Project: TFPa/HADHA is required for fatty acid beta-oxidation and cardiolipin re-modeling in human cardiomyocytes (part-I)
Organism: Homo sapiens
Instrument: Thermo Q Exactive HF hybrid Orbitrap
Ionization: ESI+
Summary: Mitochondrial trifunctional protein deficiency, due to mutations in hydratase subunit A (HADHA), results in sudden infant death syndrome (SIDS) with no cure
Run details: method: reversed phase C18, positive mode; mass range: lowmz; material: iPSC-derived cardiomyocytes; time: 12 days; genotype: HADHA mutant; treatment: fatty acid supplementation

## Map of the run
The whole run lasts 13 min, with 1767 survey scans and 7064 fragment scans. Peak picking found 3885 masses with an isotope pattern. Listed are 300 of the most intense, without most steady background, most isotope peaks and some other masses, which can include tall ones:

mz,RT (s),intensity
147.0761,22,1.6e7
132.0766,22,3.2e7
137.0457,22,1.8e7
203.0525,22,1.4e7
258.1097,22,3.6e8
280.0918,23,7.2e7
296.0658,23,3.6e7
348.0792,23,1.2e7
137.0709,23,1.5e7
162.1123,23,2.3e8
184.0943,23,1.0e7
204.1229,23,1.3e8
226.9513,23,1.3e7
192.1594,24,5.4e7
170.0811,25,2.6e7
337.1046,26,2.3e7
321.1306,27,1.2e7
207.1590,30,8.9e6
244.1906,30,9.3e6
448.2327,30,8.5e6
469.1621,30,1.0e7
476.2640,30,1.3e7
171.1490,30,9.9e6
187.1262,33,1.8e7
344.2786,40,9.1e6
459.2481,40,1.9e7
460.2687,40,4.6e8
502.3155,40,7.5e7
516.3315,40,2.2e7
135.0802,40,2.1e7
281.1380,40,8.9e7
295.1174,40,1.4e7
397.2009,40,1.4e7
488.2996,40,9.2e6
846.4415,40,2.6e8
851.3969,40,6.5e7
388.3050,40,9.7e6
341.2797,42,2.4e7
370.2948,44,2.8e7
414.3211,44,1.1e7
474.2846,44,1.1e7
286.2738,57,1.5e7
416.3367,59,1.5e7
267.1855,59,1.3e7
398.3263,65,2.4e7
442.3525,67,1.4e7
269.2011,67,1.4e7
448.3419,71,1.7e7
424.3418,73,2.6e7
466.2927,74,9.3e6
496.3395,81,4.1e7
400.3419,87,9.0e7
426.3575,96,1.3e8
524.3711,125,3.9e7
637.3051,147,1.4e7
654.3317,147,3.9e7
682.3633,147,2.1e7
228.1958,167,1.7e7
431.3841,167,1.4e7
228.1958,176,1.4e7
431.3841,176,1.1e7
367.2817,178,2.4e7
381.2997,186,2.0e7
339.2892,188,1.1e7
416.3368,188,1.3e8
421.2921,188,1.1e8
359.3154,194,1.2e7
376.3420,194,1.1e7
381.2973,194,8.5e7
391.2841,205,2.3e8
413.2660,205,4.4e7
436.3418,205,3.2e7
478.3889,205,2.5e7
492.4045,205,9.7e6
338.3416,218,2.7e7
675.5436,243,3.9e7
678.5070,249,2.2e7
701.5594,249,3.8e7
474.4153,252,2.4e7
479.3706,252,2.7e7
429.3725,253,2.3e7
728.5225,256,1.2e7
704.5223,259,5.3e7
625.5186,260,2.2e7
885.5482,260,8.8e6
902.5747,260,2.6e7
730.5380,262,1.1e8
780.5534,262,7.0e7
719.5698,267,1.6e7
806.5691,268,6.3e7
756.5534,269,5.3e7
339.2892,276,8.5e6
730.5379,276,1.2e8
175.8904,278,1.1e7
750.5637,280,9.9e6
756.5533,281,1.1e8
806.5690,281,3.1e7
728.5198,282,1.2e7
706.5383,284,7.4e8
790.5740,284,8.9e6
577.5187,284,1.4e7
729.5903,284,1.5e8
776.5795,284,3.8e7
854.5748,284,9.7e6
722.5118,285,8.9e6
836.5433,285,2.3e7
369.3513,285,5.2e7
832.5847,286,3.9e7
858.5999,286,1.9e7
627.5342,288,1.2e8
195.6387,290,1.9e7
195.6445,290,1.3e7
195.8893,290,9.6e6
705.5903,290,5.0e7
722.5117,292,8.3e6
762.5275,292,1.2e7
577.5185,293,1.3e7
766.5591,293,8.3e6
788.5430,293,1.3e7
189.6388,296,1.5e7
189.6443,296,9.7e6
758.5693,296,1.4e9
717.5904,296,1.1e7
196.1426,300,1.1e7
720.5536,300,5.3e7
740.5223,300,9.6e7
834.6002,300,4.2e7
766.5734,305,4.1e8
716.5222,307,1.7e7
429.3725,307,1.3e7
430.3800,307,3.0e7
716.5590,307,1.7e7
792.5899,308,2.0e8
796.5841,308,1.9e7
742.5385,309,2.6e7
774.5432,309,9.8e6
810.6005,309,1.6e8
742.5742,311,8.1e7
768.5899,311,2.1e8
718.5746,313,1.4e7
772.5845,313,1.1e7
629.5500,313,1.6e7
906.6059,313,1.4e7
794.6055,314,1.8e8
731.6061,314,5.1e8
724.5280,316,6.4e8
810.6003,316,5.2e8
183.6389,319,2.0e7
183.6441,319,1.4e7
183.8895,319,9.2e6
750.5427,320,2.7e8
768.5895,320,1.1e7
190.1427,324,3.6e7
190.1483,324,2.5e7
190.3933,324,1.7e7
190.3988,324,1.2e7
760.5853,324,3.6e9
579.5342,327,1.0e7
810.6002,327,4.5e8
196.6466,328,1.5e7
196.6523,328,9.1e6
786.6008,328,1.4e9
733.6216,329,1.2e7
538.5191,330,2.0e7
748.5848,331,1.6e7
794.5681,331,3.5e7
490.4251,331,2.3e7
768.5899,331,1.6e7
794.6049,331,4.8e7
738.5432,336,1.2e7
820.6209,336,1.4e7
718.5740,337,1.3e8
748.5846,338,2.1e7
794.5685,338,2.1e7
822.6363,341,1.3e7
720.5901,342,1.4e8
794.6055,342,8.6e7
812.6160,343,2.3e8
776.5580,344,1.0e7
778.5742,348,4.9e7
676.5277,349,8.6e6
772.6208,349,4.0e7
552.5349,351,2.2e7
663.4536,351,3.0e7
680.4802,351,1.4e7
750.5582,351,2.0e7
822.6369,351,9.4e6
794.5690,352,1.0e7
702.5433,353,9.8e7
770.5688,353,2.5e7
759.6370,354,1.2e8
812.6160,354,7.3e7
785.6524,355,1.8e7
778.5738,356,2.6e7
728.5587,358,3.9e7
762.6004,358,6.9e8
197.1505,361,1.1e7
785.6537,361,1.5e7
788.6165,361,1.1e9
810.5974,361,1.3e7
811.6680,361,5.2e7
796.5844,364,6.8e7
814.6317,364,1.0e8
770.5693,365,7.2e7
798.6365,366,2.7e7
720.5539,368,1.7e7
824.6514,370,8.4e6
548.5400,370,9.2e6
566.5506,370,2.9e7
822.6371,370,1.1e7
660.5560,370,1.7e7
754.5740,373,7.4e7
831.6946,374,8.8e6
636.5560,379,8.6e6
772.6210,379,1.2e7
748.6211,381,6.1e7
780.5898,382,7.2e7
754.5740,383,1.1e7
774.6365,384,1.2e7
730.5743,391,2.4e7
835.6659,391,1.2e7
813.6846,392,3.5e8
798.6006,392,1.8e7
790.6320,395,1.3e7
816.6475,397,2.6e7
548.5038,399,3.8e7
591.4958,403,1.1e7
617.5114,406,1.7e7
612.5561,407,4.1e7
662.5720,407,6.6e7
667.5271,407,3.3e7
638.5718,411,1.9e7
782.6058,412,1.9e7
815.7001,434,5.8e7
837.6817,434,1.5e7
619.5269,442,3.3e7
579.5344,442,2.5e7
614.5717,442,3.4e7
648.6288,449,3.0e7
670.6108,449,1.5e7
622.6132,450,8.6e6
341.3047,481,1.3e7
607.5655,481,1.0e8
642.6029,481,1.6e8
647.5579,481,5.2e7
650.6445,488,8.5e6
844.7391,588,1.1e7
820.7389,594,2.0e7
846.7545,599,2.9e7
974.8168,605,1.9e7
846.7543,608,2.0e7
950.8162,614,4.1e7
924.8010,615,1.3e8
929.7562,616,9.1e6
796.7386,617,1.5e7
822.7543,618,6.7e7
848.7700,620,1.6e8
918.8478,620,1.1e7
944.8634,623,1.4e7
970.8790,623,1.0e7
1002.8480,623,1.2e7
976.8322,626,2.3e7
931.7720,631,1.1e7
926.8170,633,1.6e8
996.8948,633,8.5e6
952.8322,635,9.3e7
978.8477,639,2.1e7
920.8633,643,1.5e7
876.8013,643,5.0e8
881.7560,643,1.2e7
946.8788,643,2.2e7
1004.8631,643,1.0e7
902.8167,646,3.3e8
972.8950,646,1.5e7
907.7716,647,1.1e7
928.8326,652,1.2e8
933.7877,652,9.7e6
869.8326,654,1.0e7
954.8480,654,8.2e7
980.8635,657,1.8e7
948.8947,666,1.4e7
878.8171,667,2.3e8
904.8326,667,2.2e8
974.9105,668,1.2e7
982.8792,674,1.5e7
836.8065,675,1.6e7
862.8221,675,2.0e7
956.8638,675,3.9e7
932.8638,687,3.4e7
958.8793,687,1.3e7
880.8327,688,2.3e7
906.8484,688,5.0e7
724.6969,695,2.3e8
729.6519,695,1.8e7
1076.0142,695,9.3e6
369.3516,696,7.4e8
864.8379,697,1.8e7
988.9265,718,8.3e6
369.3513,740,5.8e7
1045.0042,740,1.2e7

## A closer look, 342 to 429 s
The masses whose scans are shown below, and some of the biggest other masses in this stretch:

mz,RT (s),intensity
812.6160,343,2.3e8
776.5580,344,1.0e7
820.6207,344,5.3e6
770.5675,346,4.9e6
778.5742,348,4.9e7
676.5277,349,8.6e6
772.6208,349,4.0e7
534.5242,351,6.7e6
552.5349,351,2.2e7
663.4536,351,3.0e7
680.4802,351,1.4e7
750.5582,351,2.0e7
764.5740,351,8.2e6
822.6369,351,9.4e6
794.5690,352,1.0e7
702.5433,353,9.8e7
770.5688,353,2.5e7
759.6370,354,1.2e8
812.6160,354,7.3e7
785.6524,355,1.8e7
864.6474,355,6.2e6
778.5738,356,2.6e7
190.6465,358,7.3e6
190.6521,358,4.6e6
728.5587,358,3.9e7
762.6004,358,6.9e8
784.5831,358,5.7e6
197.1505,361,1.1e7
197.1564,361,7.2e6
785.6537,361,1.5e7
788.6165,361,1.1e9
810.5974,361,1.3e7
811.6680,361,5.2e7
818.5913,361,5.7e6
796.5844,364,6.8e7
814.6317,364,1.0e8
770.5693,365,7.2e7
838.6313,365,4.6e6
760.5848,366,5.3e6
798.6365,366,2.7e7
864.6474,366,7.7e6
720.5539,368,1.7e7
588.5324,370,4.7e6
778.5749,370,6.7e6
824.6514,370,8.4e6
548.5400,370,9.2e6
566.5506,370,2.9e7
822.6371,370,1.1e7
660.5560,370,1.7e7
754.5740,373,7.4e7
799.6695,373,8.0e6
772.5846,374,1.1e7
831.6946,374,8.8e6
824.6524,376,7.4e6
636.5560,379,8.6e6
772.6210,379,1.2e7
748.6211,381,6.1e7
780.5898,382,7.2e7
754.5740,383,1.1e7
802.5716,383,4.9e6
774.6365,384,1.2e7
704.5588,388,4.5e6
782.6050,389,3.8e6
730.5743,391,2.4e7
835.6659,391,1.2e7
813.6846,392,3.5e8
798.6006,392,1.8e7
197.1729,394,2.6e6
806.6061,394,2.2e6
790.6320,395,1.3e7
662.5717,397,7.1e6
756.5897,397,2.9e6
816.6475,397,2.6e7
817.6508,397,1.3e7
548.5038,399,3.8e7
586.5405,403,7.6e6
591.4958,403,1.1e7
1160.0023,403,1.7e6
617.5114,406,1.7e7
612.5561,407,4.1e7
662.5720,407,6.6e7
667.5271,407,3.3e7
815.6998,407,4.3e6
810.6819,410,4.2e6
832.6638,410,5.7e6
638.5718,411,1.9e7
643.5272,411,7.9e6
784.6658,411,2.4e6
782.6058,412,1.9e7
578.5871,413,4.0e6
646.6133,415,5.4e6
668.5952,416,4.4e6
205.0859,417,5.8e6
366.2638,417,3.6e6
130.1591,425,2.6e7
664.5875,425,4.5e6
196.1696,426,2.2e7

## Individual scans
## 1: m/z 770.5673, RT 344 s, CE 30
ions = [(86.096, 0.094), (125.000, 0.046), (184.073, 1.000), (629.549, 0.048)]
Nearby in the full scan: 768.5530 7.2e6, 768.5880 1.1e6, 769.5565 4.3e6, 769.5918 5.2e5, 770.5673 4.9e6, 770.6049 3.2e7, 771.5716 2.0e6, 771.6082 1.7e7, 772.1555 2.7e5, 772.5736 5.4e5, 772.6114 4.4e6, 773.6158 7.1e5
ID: Assigned ions: 184.073 C5H15NO4P+, 86.096 C5H12N+. Tentative composition C43H81NO8P+. The spectrum may be mixed.

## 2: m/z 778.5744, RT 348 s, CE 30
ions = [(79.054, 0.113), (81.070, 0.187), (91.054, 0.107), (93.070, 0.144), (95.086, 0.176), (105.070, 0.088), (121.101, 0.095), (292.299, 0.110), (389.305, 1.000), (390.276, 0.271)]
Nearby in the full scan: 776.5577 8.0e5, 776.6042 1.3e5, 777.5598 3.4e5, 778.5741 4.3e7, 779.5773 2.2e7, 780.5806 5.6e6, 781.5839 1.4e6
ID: Ion C45H81NO7P+, likely [M+H]+ of C45H80NO7P; structure open. (p = 0.99)

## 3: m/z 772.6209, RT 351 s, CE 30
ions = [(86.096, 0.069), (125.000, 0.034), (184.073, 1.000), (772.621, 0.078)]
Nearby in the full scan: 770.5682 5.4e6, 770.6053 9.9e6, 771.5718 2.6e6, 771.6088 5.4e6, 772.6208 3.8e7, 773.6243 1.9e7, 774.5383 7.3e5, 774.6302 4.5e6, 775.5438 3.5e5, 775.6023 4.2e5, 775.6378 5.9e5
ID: [M+H]+ of PC O-36:2, C44H86NO7P. (p = 0.98)

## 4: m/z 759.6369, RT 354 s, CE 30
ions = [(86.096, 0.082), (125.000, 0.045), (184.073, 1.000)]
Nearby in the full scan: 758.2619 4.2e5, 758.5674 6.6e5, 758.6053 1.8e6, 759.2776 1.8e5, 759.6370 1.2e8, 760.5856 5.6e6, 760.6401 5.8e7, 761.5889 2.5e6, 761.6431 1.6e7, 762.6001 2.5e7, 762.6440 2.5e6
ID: Ion C43H88N2O6P+, likely [M+H]+ of C43H87N2O6P; structure open. (p = 0.97) Likely class: Sphingolipids.

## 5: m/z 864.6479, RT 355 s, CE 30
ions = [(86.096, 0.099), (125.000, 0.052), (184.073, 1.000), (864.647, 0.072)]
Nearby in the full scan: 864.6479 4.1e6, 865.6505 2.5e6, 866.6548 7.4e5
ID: Fragments: 184.073 C5H15NO4P+, 125.000 C2H6O4P+, 86.096 C5H12N+. Ion C50H91NO8P+, likely [M+H]+ of C50H90NO8P; structure open. (p = 1.00) Likely class: Glycerophospholipids.

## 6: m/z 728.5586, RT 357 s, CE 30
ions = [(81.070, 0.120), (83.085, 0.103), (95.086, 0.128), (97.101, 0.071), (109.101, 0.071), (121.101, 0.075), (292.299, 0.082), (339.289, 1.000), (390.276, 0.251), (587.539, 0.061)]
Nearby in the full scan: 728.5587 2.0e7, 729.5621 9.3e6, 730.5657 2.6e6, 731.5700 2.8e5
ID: Assigned product ions: 390.276 C20H41NO4P+, 339.289 C21H39O3+, 292.299 C20H38N+, 95.086 C7H11+, 83.085 C6H11+, 81.070 C6H9+. Ion C41H79NO7P+, likely [M+H]+ of C41H78NO7P; structure open. (p = 0.97) Likely class: Glycerophospholipids.

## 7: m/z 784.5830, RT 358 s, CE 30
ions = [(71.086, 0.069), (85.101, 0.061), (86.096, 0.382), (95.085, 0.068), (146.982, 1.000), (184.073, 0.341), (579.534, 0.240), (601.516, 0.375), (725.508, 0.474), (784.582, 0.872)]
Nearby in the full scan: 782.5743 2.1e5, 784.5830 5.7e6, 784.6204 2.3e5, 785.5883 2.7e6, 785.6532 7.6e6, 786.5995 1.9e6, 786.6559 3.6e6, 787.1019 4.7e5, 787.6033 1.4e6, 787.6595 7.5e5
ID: Assigned product ions: 725.508 C39H75NaO8P+, 146.982 C2H5NaO4P+, 86.096 C5H12N+. Tentative composition C42H84NNaO8P+. (p = 0.63) Likely class: Glycerophospholipids.

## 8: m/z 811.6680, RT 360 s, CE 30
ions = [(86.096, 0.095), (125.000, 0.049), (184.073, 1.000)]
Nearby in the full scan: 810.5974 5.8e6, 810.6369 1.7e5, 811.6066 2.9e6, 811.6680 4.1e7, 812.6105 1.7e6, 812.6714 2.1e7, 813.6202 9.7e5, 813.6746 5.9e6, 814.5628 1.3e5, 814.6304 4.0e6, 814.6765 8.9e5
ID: Fragment formulas: 184.073 C5H15NO4P+, 86.096 C5H12N+. Level 3: SM 42:3;O2 | C47H91N2O6P | [M+H]+. Sum composition; the individual chains are not resolved.

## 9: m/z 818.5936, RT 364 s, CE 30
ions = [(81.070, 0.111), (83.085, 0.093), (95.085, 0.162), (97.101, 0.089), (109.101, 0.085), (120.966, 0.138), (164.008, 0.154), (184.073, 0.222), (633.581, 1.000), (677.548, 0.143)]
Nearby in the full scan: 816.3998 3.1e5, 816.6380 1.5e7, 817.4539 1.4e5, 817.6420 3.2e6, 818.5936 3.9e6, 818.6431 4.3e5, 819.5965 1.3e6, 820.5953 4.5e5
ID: Assigned product ions: 677.548 C38H78O7P+, 633.581 C41H77O4+, 95.085 C7H11+. PS 38:1, C44H84NO10P, [M+H]+; phosphatidylserine by its class-specific fragments.

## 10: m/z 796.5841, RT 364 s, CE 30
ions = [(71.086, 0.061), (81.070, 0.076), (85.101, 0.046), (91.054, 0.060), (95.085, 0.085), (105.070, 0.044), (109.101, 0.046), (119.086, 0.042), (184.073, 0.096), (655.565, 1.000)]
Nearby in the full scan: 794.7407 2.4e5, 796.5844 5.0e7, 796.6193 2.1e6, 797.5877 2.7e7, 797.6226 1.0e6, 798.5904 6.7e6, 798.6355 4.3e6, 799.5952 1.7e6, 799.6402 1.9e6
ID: The ion is C45H83NO8P+. (p = 0.99)

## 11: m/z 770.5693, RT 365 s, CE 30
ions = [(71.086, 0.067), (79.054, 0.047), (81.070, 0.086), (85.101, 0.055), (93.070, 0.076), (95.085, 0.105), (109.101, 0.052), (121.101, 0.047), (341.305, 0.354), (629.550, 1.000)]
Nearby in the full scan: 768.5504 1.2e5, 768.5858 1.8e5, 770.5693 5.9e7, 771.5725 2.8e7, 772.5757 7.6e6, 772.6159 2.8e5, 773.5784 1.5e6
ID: [M+H]+ of PE 38:3, C43H80NO8P (rule-based lipid annotation). Only the total of carbons and double bonds is known.

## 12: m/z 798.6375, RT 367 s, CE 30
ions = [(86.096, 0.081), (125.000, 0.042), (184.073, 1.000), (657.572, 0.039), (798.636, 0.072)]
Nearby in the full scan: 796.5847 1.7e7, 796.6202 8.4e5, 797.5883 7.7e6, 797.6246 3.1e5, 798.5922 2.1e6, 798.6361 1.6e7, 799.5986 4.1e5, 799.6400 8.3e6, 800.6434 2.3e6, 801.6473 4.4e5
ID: Peaks explained: 184.073 C5H15NO4P+, 125.000 C2H6O4P+, 86.096 C5H12N+. ether phosphatidylcholine; PC O-38:3; C46H88NO7P; [M+H]+. Sum composition; the individual chains are not resolved.

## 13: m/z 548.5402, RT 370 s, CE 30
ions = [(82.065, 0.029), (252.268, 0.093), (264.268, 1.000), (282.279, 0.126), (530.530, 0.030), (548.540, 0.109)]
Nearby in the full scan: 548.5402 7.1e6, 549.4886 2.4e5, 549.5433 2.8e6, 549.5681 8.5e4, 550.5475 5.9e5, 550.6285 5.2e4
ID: The ion is C36H70NO2+. (p = 1.00) Likely class: Sphingolipids.

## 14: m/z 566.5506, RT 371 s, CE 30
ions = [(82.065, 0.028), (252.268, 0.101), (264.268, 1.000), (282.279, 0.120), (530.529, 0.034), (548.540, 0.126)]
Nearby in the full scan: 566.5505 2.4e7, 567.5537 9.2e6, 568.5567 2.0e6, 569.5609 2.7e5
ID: Fragment formulas: 548.540 C36H70NO2+, 282.279 C18H36NO+, 264.268 C18H34N+. Lipid: Cer 18:1;O2/18:0 (C36H71NO3, [M+H]+). Double-bond positions are not determined.

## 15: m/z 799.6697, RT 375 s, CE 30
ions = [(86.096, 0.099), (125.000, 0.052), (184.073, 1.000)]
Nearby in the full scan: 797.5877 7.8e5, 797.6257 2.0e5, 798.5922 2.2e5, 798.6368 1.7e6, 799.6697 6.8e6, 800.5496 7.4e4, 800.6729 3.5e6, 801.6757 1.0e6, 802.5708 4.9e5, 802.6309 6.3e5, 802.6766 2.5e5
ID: Assigned ions: 184.073 C5H15NO4P+, 125.000 C2H6O4P+, 86.096 C5H12N+. [M+H]+ of SM 41:2;O2, C46H91N2O6P (rule-based lipid annotation). Sum composition; the individual chains are not resolved.

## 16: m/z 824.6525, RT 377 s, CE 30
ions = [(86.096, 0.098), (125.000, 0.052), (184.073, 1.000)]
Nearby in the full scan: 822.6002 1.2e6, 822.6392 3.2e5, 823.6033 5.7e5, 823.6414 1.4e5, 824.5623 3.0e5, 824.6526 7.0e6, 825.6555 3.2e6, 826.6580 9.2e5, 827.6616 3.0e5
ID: ether phosphatidylcholine; PC O-40:4; C48H90NO7P; [M+H]+.

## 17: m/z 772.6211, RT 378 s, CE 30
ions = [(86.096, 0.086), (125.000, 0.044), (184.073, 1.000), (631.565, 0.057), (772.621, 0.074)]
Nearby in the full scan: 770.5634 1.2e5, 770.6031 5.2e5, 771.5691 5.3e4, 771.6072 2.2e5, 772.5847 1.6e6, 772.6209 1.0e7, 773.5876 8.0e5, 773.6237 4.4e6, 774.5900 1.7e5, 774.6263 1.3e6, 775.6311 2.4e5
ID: Assigned product ions: 631.565 C41H75O4+, 184.073 C5H15NO4P+, 86.096 C5H12N+. [M+H]+ of PC O-36:2, C44H86NO7P. (p = 0.97)

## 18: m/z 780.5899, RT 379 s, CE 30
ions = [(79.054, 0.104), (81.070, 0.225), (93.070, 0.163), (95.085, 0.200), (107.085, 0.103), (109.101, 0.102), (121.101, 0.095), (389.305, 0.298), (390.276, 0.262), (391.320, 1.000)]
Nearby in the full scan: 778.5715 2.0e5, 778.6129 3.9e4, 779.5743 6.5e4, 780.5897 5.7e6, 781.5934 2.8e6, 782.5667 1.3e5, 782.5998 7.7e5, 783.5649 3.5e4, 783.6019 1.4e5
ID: Ion C45H83NO7P+, likely [M+H]+ of C45H82NO7P; structure open. (p = 0.98) Likely class: Glycerophospholipids.

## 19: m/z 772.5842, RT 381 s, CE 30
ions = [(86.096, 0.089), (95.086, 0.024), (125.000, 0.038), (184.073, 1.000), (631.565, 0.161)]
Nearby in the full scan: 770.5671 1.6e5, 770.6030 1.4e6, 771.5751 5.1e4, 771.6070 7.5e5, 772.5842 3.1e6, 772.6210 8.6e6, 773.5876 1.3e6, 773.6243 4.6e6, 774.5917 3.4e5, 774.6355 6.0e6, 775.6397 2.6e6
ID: The ion is C43H83NO8P+. (p = 1.00) Likely class: Glycerophospholipids.

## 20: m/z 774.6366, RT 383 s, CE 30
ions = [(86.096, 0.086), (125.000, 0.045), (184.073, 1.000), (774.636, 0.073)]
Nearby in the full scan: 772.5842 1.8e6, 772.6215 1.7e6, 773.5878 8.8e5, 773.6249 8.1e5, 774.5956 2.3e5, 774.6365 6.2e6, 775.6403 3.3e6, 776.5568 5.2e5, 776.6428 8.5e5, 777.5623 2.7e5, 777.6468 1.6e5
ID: Ion C44H89NO7P+, likely [M+H]+ of C44H88NO7P; structure open. (p = 0.98)

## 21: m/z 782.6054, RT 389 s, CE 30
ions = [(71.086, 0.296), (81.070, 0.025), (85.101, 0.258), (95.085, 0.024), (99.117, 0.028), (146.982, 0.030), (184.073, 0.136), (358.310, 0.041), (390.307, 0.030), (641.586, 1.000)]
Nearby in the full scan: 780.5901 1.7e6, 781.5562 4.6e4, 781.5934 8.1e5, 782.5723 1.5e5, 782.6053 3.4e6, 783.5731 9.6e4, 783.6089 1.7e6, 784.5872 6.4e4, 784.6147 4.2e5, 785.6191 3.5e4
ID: Peaks explained: 641.586 C43H77O3+, 184.073 C5H15NO4P+, 85.101 C6H13+, 71.086 C5H11+. The ion is C45H85NO7P+. (p = 0.96)

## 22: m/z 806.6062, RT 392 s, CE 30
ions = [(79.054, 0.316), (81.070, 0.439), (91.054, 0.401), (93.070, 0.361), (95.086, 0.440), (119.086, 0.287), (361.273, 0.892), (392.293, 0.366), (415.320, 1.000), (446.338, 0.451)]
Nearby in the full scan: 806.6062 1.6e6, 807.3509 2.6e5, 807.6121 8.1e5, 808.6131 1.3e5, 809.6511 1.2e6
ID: [M+H]+ of PE O-42:6, C47H84NO7P. (p = 0.93)

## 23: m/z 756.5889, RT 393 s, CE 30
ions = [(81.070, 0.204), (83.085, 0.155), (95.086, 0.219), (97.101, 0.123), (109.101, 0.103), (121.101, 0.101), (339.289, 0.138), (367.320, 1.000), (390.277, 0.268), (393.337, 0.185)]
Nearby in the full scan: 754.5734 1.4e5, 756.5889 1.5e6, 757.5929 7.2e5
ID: Peaks explained: 390.277 C20H41NO4P+, 367.320 C23H43O3+, 95.086 C7H11+. [M+H]+ of PE O-38:3, C43H82NO7P. (p = 0.98)

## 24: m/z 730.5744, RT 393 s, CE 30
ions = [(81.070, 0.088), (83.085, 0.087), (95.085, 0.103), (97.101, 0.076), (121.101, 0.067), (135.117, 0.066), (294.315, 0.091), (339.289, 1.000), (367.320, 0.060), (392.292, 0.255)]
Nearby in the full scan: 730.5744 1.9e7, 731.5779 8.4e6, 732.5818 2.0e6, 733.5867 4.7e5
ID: The ion is C41H81NO7P+. (p = 1.00) Likely class: Glycerophospholipids.

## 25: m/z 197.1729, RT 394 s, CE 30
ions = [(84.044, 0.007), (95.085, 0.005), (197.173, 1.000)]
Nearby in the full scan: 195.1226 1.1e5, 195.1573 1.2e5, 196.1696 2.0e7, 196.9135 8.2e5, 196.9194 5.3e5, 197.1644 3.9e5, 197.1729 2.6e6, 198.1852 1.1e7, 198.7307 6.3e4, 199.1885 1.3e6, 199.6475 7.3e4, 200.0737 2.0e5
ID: The ion is C12H22NO+. What was isolated is the M+1 isotope of that ion. (p = 0.98)

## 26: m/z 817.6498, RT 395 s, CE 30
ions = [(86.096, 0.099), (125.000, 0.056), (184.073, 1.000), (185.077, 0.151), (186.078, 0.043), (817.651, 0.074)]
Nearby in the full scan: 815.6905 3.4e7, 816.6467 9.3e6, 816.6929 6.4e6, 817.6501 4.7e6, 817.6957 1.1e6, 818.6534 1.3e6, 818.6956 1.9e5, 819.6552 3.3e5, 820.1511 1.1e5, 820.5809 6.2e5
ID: [M+H]+ of PC 38:1, C46H90NO8P. What was isolated is the M+1 isotope of that ion. (p = 0.93)

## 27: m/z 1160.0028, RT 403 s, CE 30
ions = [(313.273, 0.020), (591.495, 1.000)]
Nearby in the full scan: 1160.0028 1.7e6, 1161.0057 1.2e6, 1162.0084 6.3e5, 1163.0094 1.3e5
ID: Tentative composition C70H136NaO10+. This ion alone may not settle the call. Much of the strong signal is not assigned to this ion.

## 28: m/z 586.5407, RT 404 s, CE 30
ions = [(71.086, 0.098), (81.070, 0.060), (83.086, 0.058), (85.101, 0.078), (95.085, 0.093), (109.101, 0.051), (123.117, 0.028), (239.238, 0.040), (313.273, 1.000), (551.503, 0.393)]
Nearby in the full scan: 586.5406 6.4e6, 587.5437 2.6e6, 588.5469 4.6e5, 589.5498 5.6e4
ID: Level 3: DG 16:0_16:0 | C35H68O5 | [M+NH4]+.

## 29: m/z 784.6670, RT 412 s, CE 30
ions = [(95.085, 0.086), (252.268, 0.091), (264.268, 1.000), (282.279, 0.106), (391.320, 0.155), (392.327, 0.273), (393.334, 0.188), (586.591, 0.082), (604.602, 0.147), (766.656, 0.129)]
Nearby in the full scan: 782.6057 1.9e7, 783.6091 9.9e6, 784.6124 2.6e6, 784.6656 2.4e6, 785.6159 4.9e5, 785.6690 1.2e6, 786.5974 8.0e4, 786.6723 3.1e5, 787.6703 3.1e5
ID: Peaks explained: 391.320 C25H43O3+, 264.268 C18H34N+. Likely the lipid HexCer 40:1;O2 (C46H89NO8, [M+H]+). (p = 0.84) The spectrum may be mixed.

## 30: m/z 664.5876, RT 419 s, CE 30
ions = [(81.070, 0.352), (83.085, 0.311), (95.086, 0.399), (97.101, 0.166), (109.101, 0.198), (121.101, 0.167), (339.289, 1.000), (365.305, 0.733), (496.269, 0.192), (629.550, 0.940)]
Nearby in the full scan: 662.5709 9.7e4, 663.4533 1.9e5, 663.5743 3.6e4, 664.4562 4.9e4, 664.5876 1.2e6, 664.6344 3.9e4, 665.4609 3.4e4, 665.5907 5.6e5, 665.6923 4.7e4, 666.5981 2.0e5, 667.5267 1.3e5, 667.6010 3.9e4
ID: Assigned ions: 629.550 C41H73O4+, 365.305 C23H41O3+, 339.289 C21H39O3+, 95.086 C7H11+. Fragments are those of a diacylglycerol. Mass fits DG 18:1_20:2, C41H74O5, as [M+NH4]+. Chain lengths come from the fragments; sn-positions and double-bond positions are open.

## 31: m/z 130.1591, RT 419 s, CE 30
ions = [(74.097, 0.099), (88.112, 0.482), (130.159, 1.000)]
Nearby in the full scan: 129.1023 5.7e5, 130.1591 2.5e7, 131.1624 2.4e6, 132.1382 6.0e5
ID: The ion is C8H20N+. (p = 1.00) Likely class: Organonitrogen compounds.

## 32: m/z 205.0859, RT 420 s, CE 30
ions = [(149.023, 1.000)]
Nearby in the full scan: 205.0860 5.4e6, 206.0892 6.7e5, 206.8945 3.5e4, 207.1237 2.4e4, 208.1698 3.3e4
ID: The ion is C12H13O3+. Possibly formed in the source. (p = 0.99)

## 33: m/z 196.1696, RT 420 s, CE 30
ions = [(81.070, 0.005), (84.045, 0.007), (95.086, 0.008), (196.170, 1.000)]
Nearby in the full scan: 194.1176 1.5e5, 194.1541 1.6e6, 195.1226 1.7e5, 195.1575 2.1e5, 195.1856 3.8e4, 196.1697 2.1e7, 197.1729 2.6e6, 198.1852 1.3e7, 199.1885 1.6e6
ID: The ion is C12H22NO+. (p = 1.00)

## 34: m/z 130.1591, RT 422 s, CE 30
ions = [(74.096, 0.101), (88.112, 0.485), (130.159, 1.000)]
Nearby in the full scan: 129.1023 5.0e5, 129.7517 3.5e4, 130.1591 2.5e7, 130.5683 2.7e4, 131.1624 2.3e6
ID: The ion is C8H20N+. (p = 1.00) Likely class: Organonitrogen compounds.

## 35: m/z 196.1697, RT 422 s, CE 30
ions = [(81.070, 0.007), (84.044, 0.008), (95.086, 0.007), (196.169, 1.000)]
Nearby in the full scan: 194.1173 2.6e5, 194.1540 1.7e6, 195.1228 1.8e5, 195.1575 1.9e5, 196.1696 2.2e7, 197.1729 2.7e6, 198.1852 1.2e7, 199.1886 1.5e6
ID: The ion is C12H22NO+. (p = 1.00)

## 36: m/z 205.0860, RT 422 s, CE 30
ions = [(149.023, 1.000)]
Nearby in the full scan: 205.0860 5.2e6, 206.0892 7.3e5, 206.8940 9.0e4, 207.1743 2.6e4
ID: The ion is C12H13O3+. Possibly formed in the source. (p = 0.98)

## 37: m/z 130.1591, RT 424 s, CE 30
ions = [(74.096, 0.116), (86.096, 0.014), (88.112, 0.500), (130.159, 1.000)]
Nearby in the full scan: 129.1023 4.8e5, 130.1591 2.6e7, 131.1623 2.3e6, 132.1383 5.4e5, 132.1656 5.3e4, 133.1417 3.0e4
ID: Assigned product ions: 88.112 C5H14N+, 74.096 C4H12N+. The ion is C8H20N+. (p = 1.00) Likely class: Organonitrogen compounds.

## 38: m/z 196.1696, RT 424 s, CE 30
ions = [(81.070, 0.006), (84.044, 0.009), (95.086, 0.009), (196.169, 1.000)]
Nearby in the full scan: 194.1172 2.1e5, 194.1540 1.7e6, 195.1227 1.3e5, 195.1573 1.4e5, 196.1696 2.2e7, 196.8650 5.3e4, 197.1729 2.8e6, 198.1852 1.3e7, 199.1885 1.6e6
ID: Peaks explained: 95.086 C7H11+, 84.044 C4H6NO+, 81.070 C6H9+. The ion is C12H22NO+. (p = 1.00)

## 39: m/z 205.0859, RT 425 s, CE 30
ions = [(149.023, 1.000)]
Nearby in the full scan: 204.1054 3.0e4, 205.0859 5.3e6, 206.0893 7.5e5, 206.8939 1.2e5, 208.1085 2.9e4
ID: The ion is C12H13O3+. Possibly formed in the source. (p = 0.99)

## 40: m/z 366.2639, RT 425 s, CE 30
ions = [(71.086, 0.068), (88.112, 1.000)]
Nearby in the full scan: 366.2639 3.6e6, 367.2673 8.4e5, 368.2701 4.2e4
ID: Tentative composition C21H36NO4+. (p = 0.74)

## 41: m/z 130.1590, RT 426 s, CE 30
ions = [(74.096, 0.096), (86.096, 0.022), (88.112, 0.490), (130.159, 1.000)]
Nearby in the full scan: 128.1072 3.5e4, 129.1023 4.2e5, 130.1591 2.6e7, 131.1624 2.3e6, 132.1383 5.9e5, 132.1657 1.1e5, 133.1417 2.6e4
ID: The ion is C8H20N+. (p = 1.00) Likely class: Organonitrogen compounds.

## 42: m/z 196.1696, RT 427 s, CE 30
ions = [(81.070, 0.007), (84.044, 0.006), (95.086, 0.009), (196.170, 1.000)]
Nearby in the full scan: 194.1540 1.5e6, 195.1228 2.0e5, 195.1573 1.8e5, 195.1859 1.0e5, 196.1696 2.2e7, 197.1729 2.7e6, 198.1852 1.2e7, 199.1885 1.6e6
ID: The ion is C12H22NO+. (p = 1.00)

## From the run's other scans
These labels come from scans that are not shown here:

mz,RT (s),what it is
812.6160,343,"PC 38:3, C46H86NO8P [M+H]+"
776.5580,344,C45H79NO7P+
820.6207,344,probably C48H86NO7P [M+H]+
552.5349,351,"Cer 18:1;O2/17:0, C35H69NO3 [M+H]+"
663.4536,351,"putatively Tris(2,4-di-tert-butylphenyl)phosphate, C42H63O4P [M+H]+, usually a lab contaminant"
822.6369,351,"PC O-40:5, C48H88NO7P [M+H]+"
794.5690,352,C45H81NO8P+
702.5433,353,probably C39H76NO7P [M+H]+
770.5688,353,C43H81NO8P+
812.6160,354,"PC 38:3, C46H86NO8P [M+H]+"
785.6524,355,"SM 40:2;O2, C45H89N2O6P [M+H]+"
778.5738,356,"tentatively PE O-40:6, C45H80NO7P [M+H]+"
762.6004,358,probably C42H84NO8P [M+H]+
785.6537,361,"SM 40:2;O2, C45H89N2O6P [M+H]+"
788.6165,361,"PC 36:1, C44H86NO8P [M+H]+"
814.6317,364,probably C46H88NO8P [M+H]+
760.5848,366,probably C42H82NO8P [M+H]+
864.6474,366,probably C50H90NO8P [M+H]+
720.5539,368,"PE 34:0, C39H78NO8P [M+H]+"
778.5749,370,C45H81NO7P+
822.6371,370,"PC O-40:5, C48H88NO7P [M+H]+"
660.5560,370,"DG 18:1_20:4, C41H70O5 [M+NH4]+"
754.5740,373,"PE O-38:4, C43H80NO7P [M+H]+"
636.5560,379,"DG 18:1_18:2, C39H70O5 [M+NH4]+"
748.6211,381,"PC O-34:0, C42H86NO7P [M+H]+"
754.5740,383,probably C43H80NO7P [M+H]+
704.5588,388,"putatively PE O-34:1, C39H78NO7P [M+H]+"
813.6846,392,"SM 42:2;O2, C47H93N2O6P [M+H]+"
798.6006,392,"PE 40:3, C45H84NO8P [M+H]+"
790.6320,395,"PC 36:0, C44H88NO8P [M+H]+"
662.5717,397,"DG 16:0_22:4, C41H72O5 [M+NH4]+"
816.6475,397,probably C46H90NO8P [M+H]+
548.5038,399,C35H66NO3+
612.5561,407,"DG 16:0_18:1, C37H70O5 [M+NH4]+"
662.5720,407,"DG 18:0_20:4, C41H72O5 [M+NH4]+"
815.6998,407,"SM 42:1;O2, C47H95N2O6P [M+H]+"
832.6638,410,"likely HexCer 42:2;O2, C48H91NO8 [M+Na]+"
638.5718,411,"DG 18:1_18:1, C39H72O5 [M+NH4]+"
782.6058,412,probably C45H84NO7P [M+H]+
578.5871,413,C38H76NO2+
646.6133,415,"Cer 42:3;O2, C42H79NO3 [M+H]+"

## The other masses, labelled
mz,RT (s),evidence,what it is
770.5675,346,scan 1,tentatively C43H81NO8P+ (the spectrum may be mixed)
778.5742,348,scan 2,probably C45H80NO7P [M+H]+
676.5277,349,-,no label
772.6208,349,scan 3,"PC O-36:2, C44H86NO7P [M+H]+"
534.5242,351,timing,probably [M+H-H2O]+ of the molecule that gives 552.5349 (Cer 18:1;O2/17:0)
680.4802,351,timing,"probably [M+NH4]+ of the molecule that gives 663.4536 (putatively Tris(2,4-di-tert-butylphenyl)phosphate), usually a lab contaminant"
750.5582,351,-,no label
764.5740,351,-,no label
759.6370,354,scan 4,probably C43H87N2O6P [M+H]+
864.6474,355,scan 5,probably C50H90NO8P [M+H]+
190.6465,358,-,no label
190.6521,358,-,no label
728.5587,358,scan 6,probably C41H78NO7P [M+H]+
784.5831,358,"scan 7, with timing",probably [M+Na]+ of the molecule that gives 762.6004 (C42H84NO8P)
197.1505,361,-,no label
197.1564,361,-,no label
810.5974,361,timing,probably [M+Na]+ of the molecule that gives 788.6165 (PC 36:1)
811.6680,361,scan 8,"SM 42:3;O2, C47H91N2O6P [M+H]+"
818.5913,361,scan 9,"PS 38:1, C44H84NO10P [M+H]+"
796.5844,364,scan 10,C45H83NO8P+
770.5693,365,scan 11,"PE 38:3, C43H80NO8P [M+H]+"
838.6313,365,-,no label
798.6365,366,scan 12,"PC O-38:3, C46H88NO7P [M+H]+"
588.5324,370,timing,probably [M+Na]+ of the molecule that gives 566.5506 (Cer 18:1;O2/18:0)
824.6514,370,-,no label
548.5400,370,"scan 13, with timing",probably [M+H-H2O]+ of the molecule that gives 566.5506 (Cer 18:1;O2/18:0)
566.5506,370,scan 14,"Cer 18:1;O2/18:0, C36H71NO3 [M+H]+"
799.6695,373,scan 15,"SM 41:2;O2, C46H91N2O6P [M+H]+"
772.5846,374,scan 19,C43H83NO8P+
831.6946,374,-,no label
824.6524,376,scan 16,"PC O-40:4, C48H90NO7P [M+H]+"
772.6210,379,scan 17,"PC O-36:2, C44H86NO7P [M+H]+"
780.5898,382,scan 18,probably C45H82NO7P [M+H]+
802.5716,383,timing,probably [M+Na]+ of the molecule that gives 780.5898 (C45H82NO7P)
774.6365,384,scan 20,probably C44H88NO7P [M+H]+
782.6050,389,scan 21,C45H85NO7P+
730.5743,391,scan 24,C41H81NO7P+
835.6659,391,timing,probably [M+Na]+ of the molecule that gives 813.6846 (SM 42:2;O2)
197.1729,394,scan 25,perhaps an isotope peak of C12H22NO+
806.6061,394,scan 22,"PE O-42:6, C47H84NO7P [M+H]+"
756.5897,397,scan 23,"PE O-38:3, C43H82NO7P [M+H]+"
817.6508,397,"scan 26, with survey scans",probably an isotope peak of 816.6475
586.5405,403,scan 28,"DG 16:0_16:0, C35H68O5 [M+NH4]+"
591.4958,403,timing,probably [M+Na]+ of the molecule that gives 586.5405 (DG 16:0_16:0)
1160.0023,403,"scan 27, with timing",probably [2M+Na]+ of the molecule that gives 586.5405 (DG 16:0_16:0)
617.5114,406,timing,probably [M+Na]+ of the molecule that gives 612.5561 (DG 16:0_18:1)
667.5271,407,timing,probably [M+Na]+ of the molecule that gives 662.5720 (DG 18:0_20:4)
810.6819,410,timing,probably [M+H]+ of the molecule that gives 832.6638 (likely HexCer 42:2;O2)
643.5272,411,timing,probably [M+Na]+ of the molecule that gives 638.5718 (DG 18:1_18:1)
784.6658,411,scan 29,"likely HexCer 40:1;O2, C46H89NO8 [M+H]+ (the spectrum may be mixed)"
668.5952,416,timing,probably [M+Na]+ of the molecule that gives 646.6133 (Cer 42:3;O2)
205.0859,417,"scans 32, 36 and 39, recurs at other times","C12H13O3+ (perhaps background, or a peak's tail)"
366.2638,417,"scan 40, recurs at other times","tentatively C21H36NO4+ (perhaps background, or a peak's tail)"
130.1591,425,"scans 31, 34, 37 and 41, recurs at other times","C8H20N+ (perhaps background, or a peak's tail)"
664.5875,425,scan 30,"DG 18:1_20:2, C41H74O5 [M+NH4]+"
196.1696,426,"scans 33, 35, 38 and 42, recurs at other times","C12H22NO+ (perhaps background, or a peak's tail)"

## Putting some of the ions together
- At 351 s, 2 masses probably come from one molecule, putatively Tris(2,4-di-tert-butylphenyl)phosphate (C42H63O4P), usually a lab contaminant: 663.4536 [M+H]+ and 680.4802 [M+NH4]+.
- At 351 s, 2 masses probably come from one molecule, Cer 18:1;O2/17:0 (C35H69NO3): 552.5349 [M+H]+ and 534.5242 [M+H-H2O]+.
- At 358 s, 2 masses probably come from one molecule, C42H84NO8P: 762.6004 [M+H]+ and 784.5831 [M+Na]+.
- At 361 s, 2 masses probably come from one molecule, PC 36:1 (C44H86NO8P): 788.6165 [M+H]+ and 810.5974 [M+Na]+.
- At 370 s, 3 masses probably come from one molecule, Cer 18:1;O2/18:0 (C36H71NO3): 566.5506 [M+H]+, 588.5324 [M+Na]+ and 548.5400 [M+H-H2O]+.
- At 382 s, 2 masses probably come from one molecule, C45H82NO7P: 780.5898 [M+H]+ and 802.5716 [M+Na]+.
- At 392 s, 2 masses probably come from one molecule, SM 42:2;O2 (C47H93N2O6P): 813.6846 [M+H]+ and 835.6659 [M+Na]+.
- At 403 s, 3 masses probably come from one molecule, DG 16:0_16:0 (C35H68O5): 586.5405 [M+NH4]+, 591.4958 [M+Na]+ and 1160.0023 [2M+Na]+.
- At 407 s, 2 masses probably come from one molecule, DG 18:0_20:4 (C41H72O5): 662.5720 [M+NH4]+ and 667.5271 [M+Na]+.
- At 407 s, 2 masses probably come from one molecule, DG 16:0_18:1 (C37H70O5): 612.5561 [M+NH4]+ and 617.5114 [M+Na]+.
- At 410 s, 2 masses probably come from one molecule, likely HexCer 42:2;O2 (C48H91NO8): 832.6638 [M+Na]+ and 810.6819 [M+H]+.
- At 411 s, 2 masses probably come from one molecule, DG 18:1_18:1 (C39H72O5): 638.5718 [M+NH4]+ and 643.5272 [M+Na]+.
- At 415 s, 2 masses probably come from one molecule, Cer 42:3;O2 (C42H79NO3): 646.6133 [M+H]+ and 668.5952 [M+Na]+.